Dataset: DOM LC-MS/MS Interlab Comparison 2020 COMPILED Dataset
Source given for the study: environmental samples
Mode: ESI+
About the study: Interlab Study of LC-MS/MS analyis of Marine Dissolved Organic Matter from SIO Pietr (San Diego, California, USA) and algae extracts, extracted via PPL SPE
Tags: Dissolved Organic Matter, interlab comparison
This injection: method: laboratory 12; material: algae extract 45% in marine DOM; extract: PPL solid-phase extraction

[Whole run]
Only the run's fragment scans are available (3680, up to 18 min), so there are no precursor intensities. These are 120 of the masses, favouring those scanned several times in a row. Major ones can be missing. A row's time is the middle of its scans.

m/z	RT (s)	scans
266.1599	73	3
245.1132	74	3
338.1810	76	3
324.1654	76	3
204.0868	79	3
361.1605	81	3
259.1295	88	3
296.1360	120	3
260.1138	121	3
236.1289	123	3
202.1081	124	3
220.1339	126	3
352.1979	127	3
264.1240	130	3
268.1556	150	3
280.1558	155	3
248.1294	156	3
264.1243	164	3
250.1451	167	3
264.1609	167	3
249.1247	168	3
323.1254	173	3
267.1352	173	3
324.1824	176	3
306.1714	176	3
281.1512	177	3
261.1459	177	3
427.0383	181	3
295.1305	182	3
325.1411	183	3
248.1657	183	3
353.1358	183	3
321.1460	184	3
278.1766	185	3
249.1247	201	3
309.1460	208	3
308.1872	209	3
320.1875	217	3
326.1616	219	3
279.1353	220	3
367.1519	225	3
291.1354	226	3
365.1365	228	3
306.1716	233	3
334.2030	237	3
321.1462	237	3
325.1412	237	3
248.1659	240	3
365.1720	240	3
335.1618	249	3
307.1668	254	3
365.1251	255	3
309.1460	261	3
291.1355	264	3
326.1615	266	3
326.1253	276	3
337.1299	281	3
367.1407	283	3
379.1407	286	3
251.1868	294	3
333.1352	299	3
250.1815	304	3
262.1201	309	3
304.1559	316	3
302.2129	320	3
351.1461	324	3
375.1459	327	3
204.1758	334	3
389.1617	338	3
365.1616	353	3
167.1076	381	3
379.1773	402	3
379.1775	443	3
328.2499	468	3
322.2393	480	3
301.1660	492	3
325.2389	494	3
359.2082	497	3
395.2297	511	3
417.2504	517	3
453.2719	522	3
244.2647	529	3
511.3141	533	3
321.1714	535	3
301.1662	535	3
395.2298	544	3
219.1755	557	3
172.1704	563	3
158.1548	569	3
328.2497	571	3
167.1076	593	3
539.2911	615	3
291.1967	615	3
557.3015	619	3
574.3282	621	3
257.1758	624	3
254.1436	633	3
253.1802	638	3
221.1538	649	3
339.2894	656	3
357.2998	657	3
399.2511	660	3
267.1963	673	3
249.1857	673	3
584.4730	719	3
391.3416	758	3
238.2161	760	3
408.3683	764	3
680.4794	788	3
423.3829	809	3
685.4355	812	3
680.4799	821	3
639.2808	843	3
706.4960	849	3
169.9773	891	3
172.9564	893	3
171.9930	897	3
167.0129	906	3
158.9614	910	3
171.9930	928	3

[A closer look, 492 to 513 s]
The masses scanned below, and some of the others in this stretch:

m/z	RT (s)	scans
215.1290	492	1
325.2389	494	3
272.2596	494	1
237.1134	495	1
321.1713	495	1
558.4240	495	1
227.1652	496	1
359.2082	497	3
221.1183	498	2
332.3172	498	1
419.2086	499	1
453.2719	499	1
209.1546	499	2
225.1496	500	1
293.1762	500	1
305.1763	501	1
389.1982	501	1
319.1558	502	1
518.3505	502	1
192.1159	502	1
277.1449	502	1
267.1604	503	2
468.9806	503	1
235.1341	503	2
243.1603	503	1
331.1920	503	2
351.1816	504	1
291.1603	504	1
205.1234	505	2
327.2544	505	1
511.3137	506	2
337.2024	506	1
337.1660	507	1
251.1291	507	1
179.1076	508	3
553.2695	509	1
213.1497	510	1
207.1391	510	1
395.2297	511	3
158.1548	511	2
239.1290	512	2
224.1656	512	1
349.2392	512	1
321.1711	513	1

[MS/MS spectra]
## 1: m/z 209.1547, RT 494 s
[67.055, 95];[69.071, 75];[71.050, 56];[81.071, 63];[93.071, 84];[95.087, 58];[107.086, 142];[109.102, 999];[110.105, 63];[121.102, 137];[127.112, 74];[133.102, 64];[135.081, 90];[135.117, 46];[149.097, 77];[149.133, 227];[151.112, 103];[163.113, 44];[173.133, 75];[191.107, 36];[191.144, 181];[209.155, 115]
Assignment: Composition C13H21O2+; not identified further.
Fragment ions:
- 67.055: C5H7+
- 69.071: C5H9+
- 71.050: C4H7O+
- 81.071: C6H9+
- 93.071: C7H9+
- 95.087: C7H11+
- 107.086: C8H11+
- 109.102: C8H13+
- 127.112: C8H15O+ loss of C5H6O
- 135.117: C10H15+ loss of C3H6O2
- 149.097: C10H13O+ loss of C3H8O
- 149.133: C11H17+ loss of C2H4O2
- 151.112: C10H15O+ loss of C3H6O
- 163.113: C11H15O+ loss of C2H6O
- 173.133: C13H17+ loss of 2 H2O
- 191.144: C13H19O+ loss of H2O
- 209.155: C13H21O2+ precursor

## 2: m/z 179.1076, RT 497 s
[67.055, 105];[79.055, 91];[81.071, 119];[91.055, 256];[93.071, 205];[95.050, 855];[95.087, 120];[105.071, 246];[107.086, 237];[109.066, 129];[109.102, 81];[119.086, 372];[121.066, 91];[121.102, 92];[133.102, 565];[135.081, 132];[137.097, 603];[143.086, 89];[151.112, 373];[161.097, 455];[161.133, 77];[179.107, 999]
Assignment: Composition C11H15O2+; not identified further.
Fragment ions:
- 67.055: C5H7+
- 79.055: C6H7+
- 81.071: C6H9+ loss of C5H6O2
- 91.055: C7H7+ loss of C4H8O2
- 93.071: C7H9+ loss of C4H6O2
- 95.050: C6H7O+ loss of C5H8O
- 95.087: C7H11+ loss of C4H4O2
- 105.071: C8H9+ loss of C3H6O2
- 107.086: C8H11+ loss of C3H4O2
- 109.066: C7H9O+ loss of C4H6O
- 109.102: C8H13+ loss of C3H2O2
- 119.086: C9H11+ loss of C2H4O2
- 121.066: C8H9O+ loss of C3H6O
- 137.097: C9H13O+ loss of C2H2O
- 143.086: C11H11+ loss of 2 H2O
- 151.112: C10H15O+ loss of CO
- 161.097: C11H13O+ loss of H2O
- 179.107: C11H15O2+ precursor

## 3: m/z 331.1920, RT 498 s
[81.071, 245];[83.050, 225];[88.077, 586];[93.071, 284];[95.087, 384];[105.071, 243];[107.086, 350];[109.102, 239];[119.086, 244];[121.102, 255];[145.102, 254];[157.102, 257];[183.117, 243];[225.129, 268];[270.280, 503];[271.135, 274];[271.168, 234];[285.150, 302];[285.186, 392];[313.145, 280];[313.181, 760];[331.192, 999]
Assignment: Composition C20H27O4+; not identified further.
Fragment ions:
- 81.071: C6H9+
- 83.050: C5H7O+
- 93.071: C7H9+
- 95.087: C7H11+
- 105.071: C8H9+
- 107.086: C8H11+
- 109.102: C8H13+
- 119.086: C9H11+
- 145.102: C11H13+
- 157.102: C12H13+
- 183.117: C14H15+
- 225.129: C16H17O+
- 271.135: C17H19O3+ loss of C3H8O
- 285.150: C18H21O3+ loss of C2H6O
- 285.186: C19H25O2+ loss of CH2O2
- 313.181: C20H25O3+ loss of H2O
- 331.192: C20H27O4+ precursor

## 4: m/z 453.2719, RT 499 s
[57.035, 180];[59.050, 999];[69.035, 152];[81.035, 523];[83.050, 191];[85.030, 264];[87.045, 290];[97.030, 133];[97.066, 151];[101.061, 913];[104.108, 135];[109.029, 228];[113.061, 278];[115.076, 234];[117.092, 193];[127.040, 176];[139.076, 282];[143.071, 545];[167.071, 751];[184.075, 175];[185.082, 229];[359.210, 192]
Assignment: C21H41O10+; most likely C21H40O10 as [M+H]+. No structure assigned.
Fragment ions:
- 57.035: C3H5O+
- 59.050: C3H7O+
- 69.035: C4H5O+
- 81.035: C5H5O+
- 83.050: C5H7O+
- 85.030: C4H5O2+
- 87.045: C4H7O2+
- 97.030: C5H5O2+
- 97.066: C6H9O+
- 101.061: C5H9O2+
- 109.029: C6H5O2+
- 113.061: C6H9O2+
- 115.076: C6H11O2+
- 117.092: C6H13O2+
- 127.040: C6H7O3+
- 139.076: C8H11O2+
- 143.071: C7H11O3+
- 167.071: C9H11O3+
- 185.082: C9H13O4+
- 359.210: C18H31O7+

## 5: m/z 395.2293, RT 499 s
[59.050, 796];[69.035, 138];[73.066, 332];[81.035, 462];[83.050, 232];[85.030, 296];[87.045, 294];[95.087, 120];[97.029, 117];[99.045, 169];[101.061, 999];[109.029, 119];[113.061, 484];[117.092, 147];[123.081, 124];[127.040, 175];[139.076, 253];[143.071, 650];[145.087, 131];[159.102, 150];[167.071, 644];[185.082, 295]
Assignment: Best ion formula, uncertain: C18H35O9+.
Fragment ions:
- 59.050: C3H7O+
- 69.035: C4H5O+
- 73.066: C4H9O+
- 81.035: C5H5O+
- 83.050: C5H7O+
- 85.030: C4H5O2+
- 87.045: C4H7O2+
- 95.087: C7H11+
- 97.029: C5H5O2+
- 99.045: C5H7O2+
- 101.061: C5H9O2+
- 109.029: C6H5O2+
- 113.061: C6H9O2+
- 117.092: C6H13O2+
- 127.040: C6H7O3+
- 139.076: C8H11O2+
- 143.071: C7H11O3+
- 145.087: C7H13O3+
- 159.102: C8H15O3+
- 167.071: C9H11O3+
- 185.082: C9H13O4+

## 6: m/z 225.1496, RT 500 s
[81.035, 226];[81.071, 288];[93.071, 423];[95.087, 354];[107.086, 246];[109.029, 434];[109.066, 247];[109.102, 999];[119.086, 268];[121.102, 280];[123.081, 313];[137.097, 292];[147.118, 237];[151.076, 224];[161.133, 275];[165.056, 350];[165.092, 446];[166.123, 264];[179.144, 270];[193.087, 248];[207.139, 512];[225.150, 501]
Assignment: Composition C13H21O3+; not identified further.
Fragment ions:
- 81.035: C5H5O+
- 81.071: C6H9+
- 93.071: C7H9+
- 95.087: C7H11+
- 107.086: C8H11+
- 109.029: C6H5O2+
- 109.066: C7H9O+
- 109.102: C8H13+
- 119.086: C9H11+
- 137.097: C9H13O+ loss of C4H8O2
- 147.118: C11H15+ loss of C2H6O3
- 151.076: C9H11O2+ loss of C4H10O
- 161.133: C12H17+ loss of CH2O2 + H2O
- 165.092: C10H13O2+ loss of C3H8O
- 179.144: C12H19O+ loss of CH2O2
- 207.139: C13H19O2+ loss of H2O
- 225.150: C13H21O3+ precursor

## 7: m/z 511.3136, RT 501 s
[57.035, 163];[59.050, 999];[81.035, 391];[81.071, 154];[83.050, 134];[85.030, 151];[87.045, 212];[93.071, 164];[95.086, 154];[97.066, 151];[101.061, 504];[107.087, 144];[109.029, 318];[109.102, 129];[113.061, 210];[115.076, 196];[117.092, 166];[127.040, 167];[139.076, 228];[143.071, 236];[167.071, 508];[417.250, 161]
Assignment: Best ion formula, uncertain: C24H47O11+.
Fragment ions:
- 57.035: C3H5O+
- 59.050: C3H7O+
- 81.035: C5H5O+
- 81.071: C6H9+
- 83.050: C5H7O+
- 85.030: C4H5O2+
- 87.045: C4H7O2+
- 93.071: C7H9+
- 95.086: C7H11+
- 97.066: C6H9O+
- 101.061: C5H9O2+
- 107.087: C8H11+
- 109.029: C6H5O2+
- 109.102: C8H13+
- 113.061: C6H9O2+
- 115.076: C6H11O2+
- 117.092: C6H13O2+
- 127.040: C6H7O3+
- 139.076: C8H11O2+
- 143.071: C7H11O3+
- 167.071: C9H11O3+
- 417.250: C21H37O8+

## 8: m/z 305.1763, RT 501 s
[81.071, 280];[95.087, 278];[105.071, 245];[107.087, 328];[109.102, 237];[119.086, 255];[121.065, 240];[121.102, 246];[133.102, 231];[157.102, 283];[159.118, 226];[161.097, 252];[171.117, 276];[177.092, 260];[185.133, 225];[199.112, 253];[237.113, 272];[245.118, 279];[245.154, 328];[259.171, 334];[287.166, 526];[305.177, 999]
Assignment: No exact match. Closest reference: parthenolide, C=C1C(=O)OC2C1CCC(C)=CCCC1(C)OC21 ([M+H]+ 249.1485), shifted by +56.0262 (+C3H4O). So [M+H]+ of C18H24O4. The formula is firmer than the structure.
Fragment ions:
- 81.071: C6H9+
- 95.087: C7H11+
- 105.071: C8H9+
- 107.087: C8H11+
- 109.102: C8H13+
- 119.086: C9H11+
- 121.065: C8H9O+
- 157.102: C12H13+
- 159.118: C12H15+
- 161.097: C11H13O+
- 171.117: C13H15+
- 177.092: C11H13O2+
- 185.133: C14H17+
- 199.112: C14H15O+
- 245.118: C15H17O3+ loss of C3H8O
- 245.154: C16H21O2+ loss of C2H4O2
- 259.171: C17H23O2+ loss of CH2O2
- 287.166: C18H23O3+ loss of H2O
- 305.177: C18H25O4+ precursor

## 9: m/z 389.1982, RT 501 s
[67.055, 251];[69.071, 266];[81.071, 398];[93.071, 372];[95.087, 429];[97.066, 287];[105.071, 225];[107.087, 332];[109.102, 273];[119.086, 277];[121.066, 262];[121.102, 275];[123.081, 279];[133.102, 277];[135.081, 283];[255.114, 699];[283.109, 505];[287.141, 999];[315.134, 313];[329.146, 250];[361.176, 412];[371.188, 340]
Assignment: Losses from the precursor: H2O to 371.188. By mass alone: 121.066 C8H9O+, 119.086 C9H11+, 109.102 C8H13+, 107.087 C8H11+, 105.071 C8H9+, 97.066 C6H9O+, 95.087 C7H11+, 93.071 C7H9+, 81.071 C6H9+, 69.071 C5H9+, 67.055 C5H7+. Candidate ion formulas, none certain: C20H26FN4O3+ 0.08. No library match.

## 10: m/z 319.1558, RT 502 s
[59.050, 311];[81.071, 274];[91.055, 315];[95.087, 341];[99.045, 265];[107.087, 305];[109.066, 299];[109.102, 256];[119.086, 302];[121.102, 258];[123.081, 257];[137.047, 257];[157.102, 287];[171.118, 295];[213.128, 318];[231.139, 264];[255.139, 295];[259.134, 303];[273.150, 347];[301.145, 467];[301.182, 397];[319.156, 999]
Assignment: C18H23O5+; most likely C18H22O5 as [M+H]+. No structure assigned.
Fragment ions:
- 59.050: C3H7O+
- 81.071: C6H9+
- 91.055: C7H7+
- 95.087: C7H11+
- 99.045: C5H7O2+
- 107.087: C8H11+
- 109.066: C7H9O+
- 109.102: C8H13+
- 119.086: C9H11+
- 157.102: C12H13+
- 171.118: C13H15+
- 213.128: C15H17O+
- 231.139: C15H19O2+ loss of C3H4O3
- 255.139: C17H19O2+ loss of CH2O2 + H2O
- 259.134: C16H19O3+ loss of C2H4O2
- 273.150: C17H21O3+ loss of CH2O2
- 301.145: C18H21O4+ loss of H2O
- 319.156: C18H23O5+ precursor

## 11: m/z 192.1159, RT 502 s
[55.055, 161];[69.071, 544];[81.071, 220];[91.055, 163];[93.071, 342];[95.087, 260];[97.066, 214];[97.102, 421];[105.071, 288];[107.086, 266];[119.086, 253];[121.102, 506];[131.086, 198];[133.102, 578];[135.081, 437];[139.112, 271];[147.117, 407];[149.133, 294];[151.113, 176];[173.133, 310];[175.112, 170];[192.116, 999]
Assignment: By mass alone: 147.117 C11H15+, 131.086 C10H11+, 119.086 C9H11+, 107.086 C8H11+, 105.071 C8H9+, 97.102 C7H13+, 97.066 C6H9O+, 95.087 C7H11+, 93.071 C7H9+, 91.055 C7H7+, 81.071 C6H9+, 69.071 C5H9+, 55.055 C4H7+. Formula: undetermined. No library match.

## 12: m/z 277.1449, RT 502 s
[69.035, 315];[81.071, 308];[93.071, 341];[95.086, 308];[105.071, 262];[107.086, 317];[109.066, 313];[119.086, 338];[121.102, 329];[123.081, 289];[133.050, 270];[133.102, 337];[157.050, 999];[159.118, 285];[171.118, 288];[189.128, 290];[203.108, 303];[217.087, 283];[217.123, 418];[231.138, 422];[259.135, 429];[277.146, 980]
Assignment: Composition C16H21O4+; not identified further.
Fragment ions:
- 69.035: C4H5O+
- 81.071: C6H9+
- 93.071: C7H9+
- 95.086: C7H11+
- 105.071: C8H9+
- 107.086: C8H11+
- 109.066: C7H9O+
- 119.086: C9H11+
- 133.050: C5H9O4+
- 157.050: C7H9O4+
- 159.118: C12H15+
- 171.118: C13H15+
- 189.128: C13H17O+ loss of C3H4O3
- 203.108: C13H15O2+ loss of C3H6O2
- 217.087: C13H13O3+ loss of C3H8O
- 217.123: C14H17O2+ loss of C2H4O2
- 231.138: C15H19O2+ loss of CH2O2
- 259.135: C16H19O3+ loss of H2O
- 277.146: C16H21O4+ precursor

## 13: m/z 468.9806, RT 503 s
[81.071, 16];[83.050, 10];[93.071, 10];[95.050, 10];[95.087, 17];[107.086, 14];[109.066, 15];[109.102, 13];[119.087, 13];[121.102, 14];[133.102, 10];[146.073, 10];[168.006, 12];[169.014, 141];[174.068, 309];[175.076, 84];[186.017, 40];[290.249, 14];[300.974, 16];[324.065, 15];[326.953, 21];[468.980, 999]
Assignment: By mass alone: 95.087 C7H11+, 81.071 C6H9+. Formula: undetermined. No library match.

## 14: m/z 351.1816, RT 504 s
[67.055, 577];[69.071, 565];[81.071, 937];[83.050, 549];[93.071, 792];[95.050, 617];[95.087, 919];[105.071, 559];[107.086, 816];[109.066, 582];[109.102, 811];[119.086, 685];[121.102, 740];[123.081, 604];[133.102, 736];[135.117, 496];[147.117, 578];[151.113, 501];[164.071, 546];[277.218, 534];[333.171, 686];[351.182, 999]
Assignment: Best ion formula, uncertain: C19H27O6+.
Fragment ions:
- 67.055: C5H7+
- 69.071: C5H9+
- 81.071: C6H9+
- 83.050: C5H7O+
- 93.071: C7H9+
- 95.050: C6H7O+
- 95.087: C7H11+
- 105.071: C8H9+
- 107.086: C8H11+
- 109.066: C7H9O+
- 109.102: C8H13+
- 119.086: C9H11+
- 135.117: C10H15+
- 147.117: C11H15+
- 151.113: C10H15O+
- 333.171: C19H25O5+ loss of H2O
- 351.182: C19H27O6+ precursor

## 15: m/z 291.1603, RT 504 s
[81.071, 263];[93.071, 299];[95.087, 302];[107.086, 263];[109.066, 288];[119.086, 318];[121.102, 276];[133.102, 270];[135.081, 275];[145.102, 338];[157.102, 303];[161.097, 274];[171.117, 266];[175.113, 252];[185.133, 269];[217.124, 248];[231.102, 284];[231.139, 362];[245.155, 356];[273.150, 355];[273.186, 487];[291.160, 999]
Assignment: C17H23O4+; most likely C17H22O4 as [M+H]+. No structure assigned.
Fragment ions:
- 81.071: C6H9+
- 93.071: C7H9+
- 95.087: C7H11+
- 107.086: C8H11+
- 109.066: C7H9O+
- 119.086: C9H11+
- 145.102: C11H13+
- 157.102: C12H13+
- 161.097: C11H13O+
- 171.117: C13H15+
- 175.113: C12H15O+
- 185.133: C14H17+
- 217.124: C14H17O2+ loss of C3H6O2
- 231.139: C15H19O2+ loss of C2H4O2
- 245.155: C16H21O2+ loss of CH2O2
- 273.150: C17H21O3+ loss of H2O
- 291.160: C17H23O4+ precursor

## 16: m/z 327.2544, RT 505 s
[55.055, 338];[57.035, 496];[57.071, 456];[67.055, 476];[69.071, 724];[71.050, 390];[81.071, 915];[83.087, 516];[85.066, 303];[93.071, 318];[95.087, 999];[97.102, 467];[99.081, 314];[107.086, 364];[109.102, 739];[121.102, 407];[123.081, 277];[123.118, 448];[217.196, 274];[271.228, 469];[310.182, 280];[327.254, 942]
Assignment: Composition C19H35O4+; not identified further.
Fragment ions:
- 55.055: C4H7+
- 57.035: C3H5O+
- 57.071: C4H9+
- 67.055: C5H7+
- 69.071: C5H9+
- 71.050: C4H7O+
- 81.071: C6H9+
- 83.087: C6H11+
- 85.066: C5H9O+
- 93.071: C7H9+
- 95.087: C7H11+
- 97.102: C7H13+
- 99.081: C6H11O+
- 107.086: C8H11+
- 109.102: C8H13+
- 123.118: C9H15+
- 217.196: C16H25+
- 271.228: C16H31O3+ loss of C3H4O
- 327.254: C19H35O4+ precursor

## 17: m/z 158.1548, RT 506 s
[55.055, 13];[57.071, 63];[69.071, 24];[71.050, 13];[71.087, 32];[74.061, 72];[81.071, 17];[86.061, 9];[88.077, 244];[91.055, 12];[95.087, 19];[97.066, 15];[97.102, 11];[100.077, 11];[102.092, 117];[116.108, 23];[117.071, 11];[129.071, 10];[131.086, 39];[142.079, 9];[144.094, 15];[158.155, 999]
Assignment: Composition C9H20NO+; not identified further.
Fragment ions:
- 55.055: C4H7+
- 57.071: C4H9+
- 69.071: C5H9+ loss of C4H11NO
- 71.050: C4H7O+ loss of C5H13N
- 71.087: C5H11+ loss of C4H9NO
- 74.061: C3H8NO+ loss of C6H12
- 81.071: C6H9+
- 88.077: C4H10NO+ loss of C5H10
- 95.087: C7H11+
- 97.102: C7H13+ loss of C2H7NO
- 100.077: C5H10NO+ loss of C4H10
- 102.092: C5H12NO+ loss of C4H8
- 116.108: C6H14NO+ loss of C3H6
- 158.155: C9H20NO+ precursor

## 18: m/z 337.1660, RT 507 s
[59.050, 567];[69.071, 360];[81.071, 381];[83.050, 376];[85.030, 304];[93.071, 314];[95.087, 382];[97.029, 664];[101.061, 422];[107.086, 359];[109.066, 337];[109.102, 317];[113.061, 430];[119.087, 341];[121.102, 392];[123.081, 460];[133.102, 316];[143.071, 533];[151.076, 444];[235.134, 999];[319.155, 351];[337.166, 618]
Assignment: Composition C18H25O6+; not identified further.
Fragment ions:
- 59.050: C3H7O+
- 69.071: C5H9+
- 81.071: C6H9+
- 83.050: C5H7O+
- 85.030: C4H5O2+
- 93.071: C7H9+
- 95.087: C7H11+
- 97.029: C5H5O2+
- 101.061: C5H9O2+
- 107.086: C8H11+
- 109.066: C7H9O+
- 109.102: C8H13+
- 113.061: C6H9O2+
- 119.087: C9H11+
- 143.071: C7H11O3+
- 151.076: C9H11O2+
- 235.134: C14H19O3+
- 319.155: C18H23O5+ loss of H2O
- 337.166: C18H25O6+ precursor

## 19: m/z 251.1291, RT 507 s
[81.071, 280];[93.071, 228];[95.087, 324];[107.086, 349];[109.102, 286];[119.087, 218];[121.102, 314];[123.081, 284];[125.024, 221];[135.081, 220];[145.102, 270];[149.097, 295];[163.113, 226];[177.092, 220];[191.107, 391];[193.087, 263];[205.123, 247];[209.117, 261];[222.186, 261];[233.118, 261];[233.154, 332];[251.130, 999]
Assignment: C14H19O4+; most likely C14H18O4 as [M+H]+. No structure assigned.
Fragment ions:
- 81.071: C6H9+
- 93.071: C7H9+
- 95.087: C7H11+
- 107.086: C8H11+
- 109.102: C8H13+
- 119.087: C9H11+
- 125.024: C6H5O3+
- 145.102: C11H13+
- 149.097: C10H13O+
- 163.113: C11H15O+ loss of C3H4O3
- 177.092: C11H13O2+ loss of C3H6O2
- 191.107: C12H15O2+ loss of C2H4O2
- 193.087: C11H13O3+ loss of C3H6O
- 205.123: C13H17O2+ loss of CH2O2
- 209.117: C12H17O3+ loss of C2H2O
- 233.118: C14H17O3+ loss of H2O
- 251.130: C14H19O4+ precursor

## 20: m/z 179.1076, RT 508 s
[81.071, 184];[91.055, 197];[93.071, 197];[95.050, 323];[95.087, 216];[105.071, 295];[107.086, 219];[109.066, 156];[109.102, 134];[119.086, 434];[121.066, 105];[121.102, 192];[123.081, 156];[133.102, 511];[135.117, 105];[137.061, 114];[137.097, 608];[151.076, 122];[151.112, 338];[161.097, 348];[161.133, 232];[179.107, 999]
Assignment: Composition C11H15O2+; not identified further.
Fragment ions:
- 81.071: C6H9+ loss of C5H6O2
- 91.055: C7H7+ loss of C4H8O2
- 93.071: C7H9+ loss of C4H6O2
- 95.050: C6H7O+ loss of C5H8O
- 95.087: C7H11+ loss of C4H4O2
- 105.071: C8H9+ loss of C3H6O2
- 107.086: C8H11+ loss of C3H4O2
- 109.066: C7H9O+ loss of C4H6O
- 109.102: C8H13+ loss of C3H2O2
- 119.086: C9H11+ loss of C2H4O2
- 121.066: C8H9O+ loss of C3H6O
- 135.117: C10H15+ loss of CO2
- 137.061: C8H9O2+ loss of C3H6
- 137.097: C9H13O+ loss of C2H2O
- 151.076: C9H11O2+ loss of C2H4
- 151.112: C10H15O+ loss of CO
- 161.097: C11H13O+ loss of H2O
- 179.107: C11H15O2+ precursor

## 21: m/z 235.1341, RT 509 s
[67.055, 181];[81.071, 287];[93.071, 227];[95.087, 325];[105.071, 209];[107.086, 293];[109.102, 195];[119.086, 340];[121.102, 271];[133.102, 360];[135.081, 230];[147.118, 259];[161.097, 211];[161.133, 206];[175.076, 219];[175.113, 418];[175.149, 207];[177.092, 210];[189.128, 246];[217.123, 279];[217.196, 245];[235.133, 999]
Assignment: Composition C14H19O3+; not identified further.
Fragment ions:
- 67.055: C5H7+
- 81.071: C6H9+
- 93.071: C7H9+
- 95.087: C7H11+
- 105.071: C8H9+
- 107.086: C8H11+
- 109.102: C8H13+
- 119.086: C9H11+
- 147.118: C11H15+ loss of C3H4O3
- 161.097: C11H13O+ loss of C3H6O2
- 161.133: C12H17+ loss of C2H2O3
- 175.076: C11H11O2+ loss of C3H8O
- 175.113: C12H15O+ loss of C2H4O2
- 177.092: C11H13O2+ loss of C3H6O
- 189.128: C13H17O+ loss of CH2O2
- 217.123: C14H17O2+ loss of H2O
- 235.133: C14H19O3+ precursor

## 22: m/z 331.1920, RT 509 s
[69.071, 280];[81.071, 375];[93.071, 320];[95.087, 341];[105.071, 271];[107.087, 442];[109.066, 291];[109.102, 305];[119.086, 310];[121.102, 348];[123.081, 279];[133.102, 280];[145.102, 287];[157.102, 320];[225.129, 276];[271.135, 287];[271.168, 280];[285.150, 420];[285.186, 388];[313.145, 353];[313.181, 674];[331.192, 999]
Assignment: Composition C20H27O4+; not identified further.
Fragment ions:
- 69.071: C5H9+
- 81.071: C6H9+
- 93.071: C7H9+
- 95.087: C7H11+
- 105.071: C8H9+
- 107.087: C8H11+
- 109.066: C7H9O+
- 109.102: C8H13+
- 119.086: C9H11+
- 145.102: C11H13+
- 157.102: C12H13+
- 225.129: C16H17O+
- 271.135: C17H19O3+ loss of C3H8O
- 285.150: C18H21O3+ loss of C2H6O
- 285.186: C19H25O2+ loss of CH2O2
- 313.181: C20H25O3+ loss of H2O
- 331.192: C20H27O4+ precursor

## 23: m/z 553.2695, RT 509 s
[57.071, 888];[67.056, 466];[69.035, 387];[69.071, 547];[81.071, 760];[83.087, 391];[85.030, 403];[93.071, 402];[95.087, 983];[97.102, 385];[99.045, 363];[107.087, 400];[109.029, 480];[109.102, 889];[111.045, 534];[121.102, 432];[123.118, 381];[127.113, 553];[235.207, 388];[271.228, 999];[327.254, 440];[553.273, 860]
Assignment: By mass alone: 127.113 C8H15O+, 123.118 C9H15+, 111.045 C6H7O2+, 109.102 C8H13+, 109.029 C6H5O2+, 107.087 C8H11+, 99.045 C5H7O2+, 97.102 C7H13+, 95.087 C7H11+, 93.071 C7H9+, 85.030 C4H5O2+, 83.087 C6H11+, 81.071 C6H9+, 69.071 C5H9+, 69.035 C4H5O+, 67.056 C5H7+, 57.071 C4H9+. Candidate ion formulas, none certain: C28H41O11+ 0.20. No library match.

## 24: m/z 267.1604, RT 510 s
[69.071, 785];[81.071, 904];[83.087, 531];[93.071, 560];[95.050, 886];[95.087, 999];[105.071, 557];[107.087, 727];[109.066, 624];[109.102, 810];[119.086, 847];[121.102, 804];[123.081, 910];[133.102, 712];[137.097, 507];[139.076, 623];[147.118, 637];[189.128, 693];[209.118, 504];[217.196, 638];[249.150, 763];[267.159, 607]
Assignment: Composition C15H23O4+; not identified further.
Fragment ions:
- 69.071: C5H9+
- 81.071: C6H9+
- 83.087: C6H11+
- 93.071: C7H9+
- 95.050: C6H7O+
- 95.087: C7H11+
- 105.071: C8H9+
- 107.087: C8H11+
- 109.066: C7H9O+
- 109.102: C8H13+
- 119.086: C9H11+
- 137.097: C9H13O+
- 139.076: C8H11O2+
- 147.118: C11H15+
- 189.128: C13H17O+ loss of C2H6O3
- 209.118: C12H17O3+ loss of C3H6O
- 249.150: C15H21O3+ loss of H2O
- 267.159: C15H23O4+ precursor

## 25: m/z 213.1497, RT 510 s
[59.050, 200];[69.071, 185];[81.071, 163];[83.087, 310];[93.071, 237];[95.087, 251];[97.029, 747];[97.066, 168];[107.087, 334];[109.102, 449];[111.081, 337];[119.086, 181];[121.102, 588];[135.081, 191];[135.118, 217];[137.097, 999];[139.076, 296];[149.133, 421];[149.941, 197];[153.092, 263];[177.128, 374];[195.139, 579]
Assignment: C12H21O3+; most likely C12H20O3 as [M+H]+. No structure assigned.
Fragment ions:
- 59.050: C3H7O+
- 69.071: C5H9+
- 81.071: C6H9+
- 83.087: C6H11+
- 93.071: C7H9+
- 95.087: C7H11+
- 97.029: C5H5O2+
- 97.066: C6H9O+
- 107.087: C8H11+
- 109.102: C8H13+
- 111.081: C7H11O+
- 119.086: C9H11+
- 135.118: C10H15+ loss of C2H6O3
- 137.097: C9H13O+ loss of C3H8O2
- 139.076: C8H11O2+ loss of C4H10O
- 149.133: C11H17+ loss of CH2O2 + H2O
- 153.092: C9H13O2+ loss of C3H8O
- 177.128: C12H17O+ loss of 2 H2O
- 195.139: C12H19O2+ loss of H2O

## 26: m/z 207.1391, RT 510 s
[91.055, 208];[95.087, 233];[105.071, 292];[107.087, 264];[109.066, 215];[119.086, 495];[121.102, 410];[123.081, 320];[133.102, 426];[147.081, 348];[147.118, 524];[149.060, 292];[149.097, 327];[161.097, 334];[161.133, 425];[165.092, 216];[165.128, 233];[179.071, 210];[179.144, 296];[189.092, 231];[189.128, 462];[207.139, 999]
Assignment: Composition C13H19O2+; not identified further. This scan alone may not settle the call.
Fragment ions:
- 91.055: C7H7+
- 95.087: C7H11+
- 105.071: C8H9+
- 107.087: C8H11+
- 109.066: C7H9O+ loss of C6H10O
- 119.086: C9H11+ loss of C4H8O2
- 147.081: C10H11O+ loss of C3H8O
- 147.118: C11H15+ loss of C2H4O2
- 149.060: C9H9O2+ loss of C4H10
- 149.097: C10H13O+ loss of C3H6O
- 161.097: C11H13O+ loss of C2H6O
- 161.133: C12H17+ loss of CH2O2
- 165.092: C10H13O2+ loss of C3H6
- 165.128: C11H17O+ loss of C2H2O
- 179.144: C12H19O+ loss of CO
- 189.128: C13H17O+ loss of H2O
- 207.139: C13H19O2+ precursor

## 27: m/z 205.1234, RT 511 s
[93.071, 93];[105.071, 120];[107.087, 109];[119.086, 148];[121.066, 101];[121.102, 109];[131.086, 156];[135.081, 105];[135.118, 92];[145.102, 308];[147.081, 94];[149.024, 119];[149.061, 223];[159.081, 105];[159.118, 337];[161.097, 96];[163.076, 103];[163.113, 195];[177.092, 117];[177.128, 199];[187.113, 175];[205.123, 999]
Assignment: Composition C13H17O2+; not identified further.
Fragment ions:
- 93.071: C7H9+
- 105.071: C8H9+
- 107.087: C8H11+ loss of C5H6O2
- 119.086: C9H11+ loss of C4H6O2
- 121.066: C8H9O+ loss of C5H8O
- 131.086: C10H11+ loss of C3H6O2
- 135.118: C10H15+ loss of C3H2O2
- 145.102: C11H13+ loss of C2H4O2
- 147.081: C10H11O+ loss of C3H6O
- 149.061: C9H9O2+ loss of C4H8
- 159.081: C11H11O+ loss of C2H6O
- 159.118: C12H15+ loss of CH2O2
- 161.097: C11H13O+ loss of C2H4O
- 163.076: C10H11O2+ loss of C3H6
- 163.113: C11H15O+ loss of C2H2O
- 177.092: C11H13O2+ loss of C2H4
- 177.128: C12H17O+ loss of CO
- 187.113: C13H15O+ loss of H2O
- 205.123: C13H17O2+ precursor

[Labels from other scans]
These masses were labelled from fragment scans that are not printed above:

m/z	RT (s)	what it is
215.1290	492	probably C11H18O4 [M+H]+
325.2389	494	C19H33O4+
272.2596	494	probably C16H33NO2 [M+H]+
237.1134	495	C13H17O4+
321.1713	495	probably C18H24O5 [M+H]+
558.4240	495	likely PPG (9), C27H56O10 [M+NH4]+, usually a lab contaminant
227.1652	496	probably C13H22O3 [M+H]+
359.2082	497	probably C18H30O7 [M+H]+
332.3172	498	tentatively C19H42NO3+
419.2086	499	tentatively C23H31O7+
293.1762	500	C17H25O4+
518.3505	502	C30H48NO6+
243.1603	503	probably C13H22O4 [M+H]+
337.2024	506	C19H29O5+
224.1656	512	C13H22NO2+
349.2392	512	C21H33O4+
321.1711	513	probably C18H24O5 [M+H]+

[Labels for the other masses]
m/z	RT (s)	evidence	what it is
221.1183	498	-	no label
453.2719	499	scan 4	probably C21H40O10 [M+H]+
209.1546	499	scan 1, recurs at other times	C13H21O2+ (perhaps background, or a peak's tail)
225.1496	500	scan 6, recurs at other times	C13H21O3+ (perhaps background, or a peak's tail)
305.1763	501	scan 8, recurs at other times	probably C18H24O4 [M+H]+ (perhaps background, or a peak's tail)
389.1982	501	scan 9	no label
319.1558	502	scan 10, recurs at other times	probably C18H22O5 [M+H]+ (perhaps background, or a peak's tail)
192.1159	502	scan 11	no label
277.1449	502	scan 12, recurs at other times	C16H21O4+ (perhaps background, or a peak's tail)
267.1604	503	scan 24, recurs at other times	C15H23O4+ (perhaps background, or a peak's tail)
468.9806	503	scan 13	no label
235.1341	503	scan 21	C14H19O3+
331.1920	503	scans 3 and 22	C20H27O4+
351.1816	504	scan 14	tentatively C19H27O6+
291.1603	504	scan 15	probably C17H22O4 [M+H]+
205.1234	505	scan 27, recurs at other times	C13H17O2+ (perhaps background, or a peak's tail)
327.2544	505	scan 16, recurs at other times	C19H35O4+ (perhaps background, or a peak's tail)
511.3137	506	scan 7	tentatively C24H47O11+
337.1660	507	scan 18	C18H25O6+
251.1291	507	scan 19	probably C14H18O4 [M+H]+
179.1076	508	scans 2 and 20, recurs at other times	C11H15O2+ (perhaps background, or a peak's tail)
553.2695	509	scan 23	no label
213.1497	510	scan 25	probably C12H20O3 [M+H]+
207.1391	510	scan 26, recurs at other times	probably C13H19O2+ (perhaps background, or a peak's tail)
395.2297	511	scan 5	tentatively C18H35O9+
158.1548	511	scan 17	C9H20NO+
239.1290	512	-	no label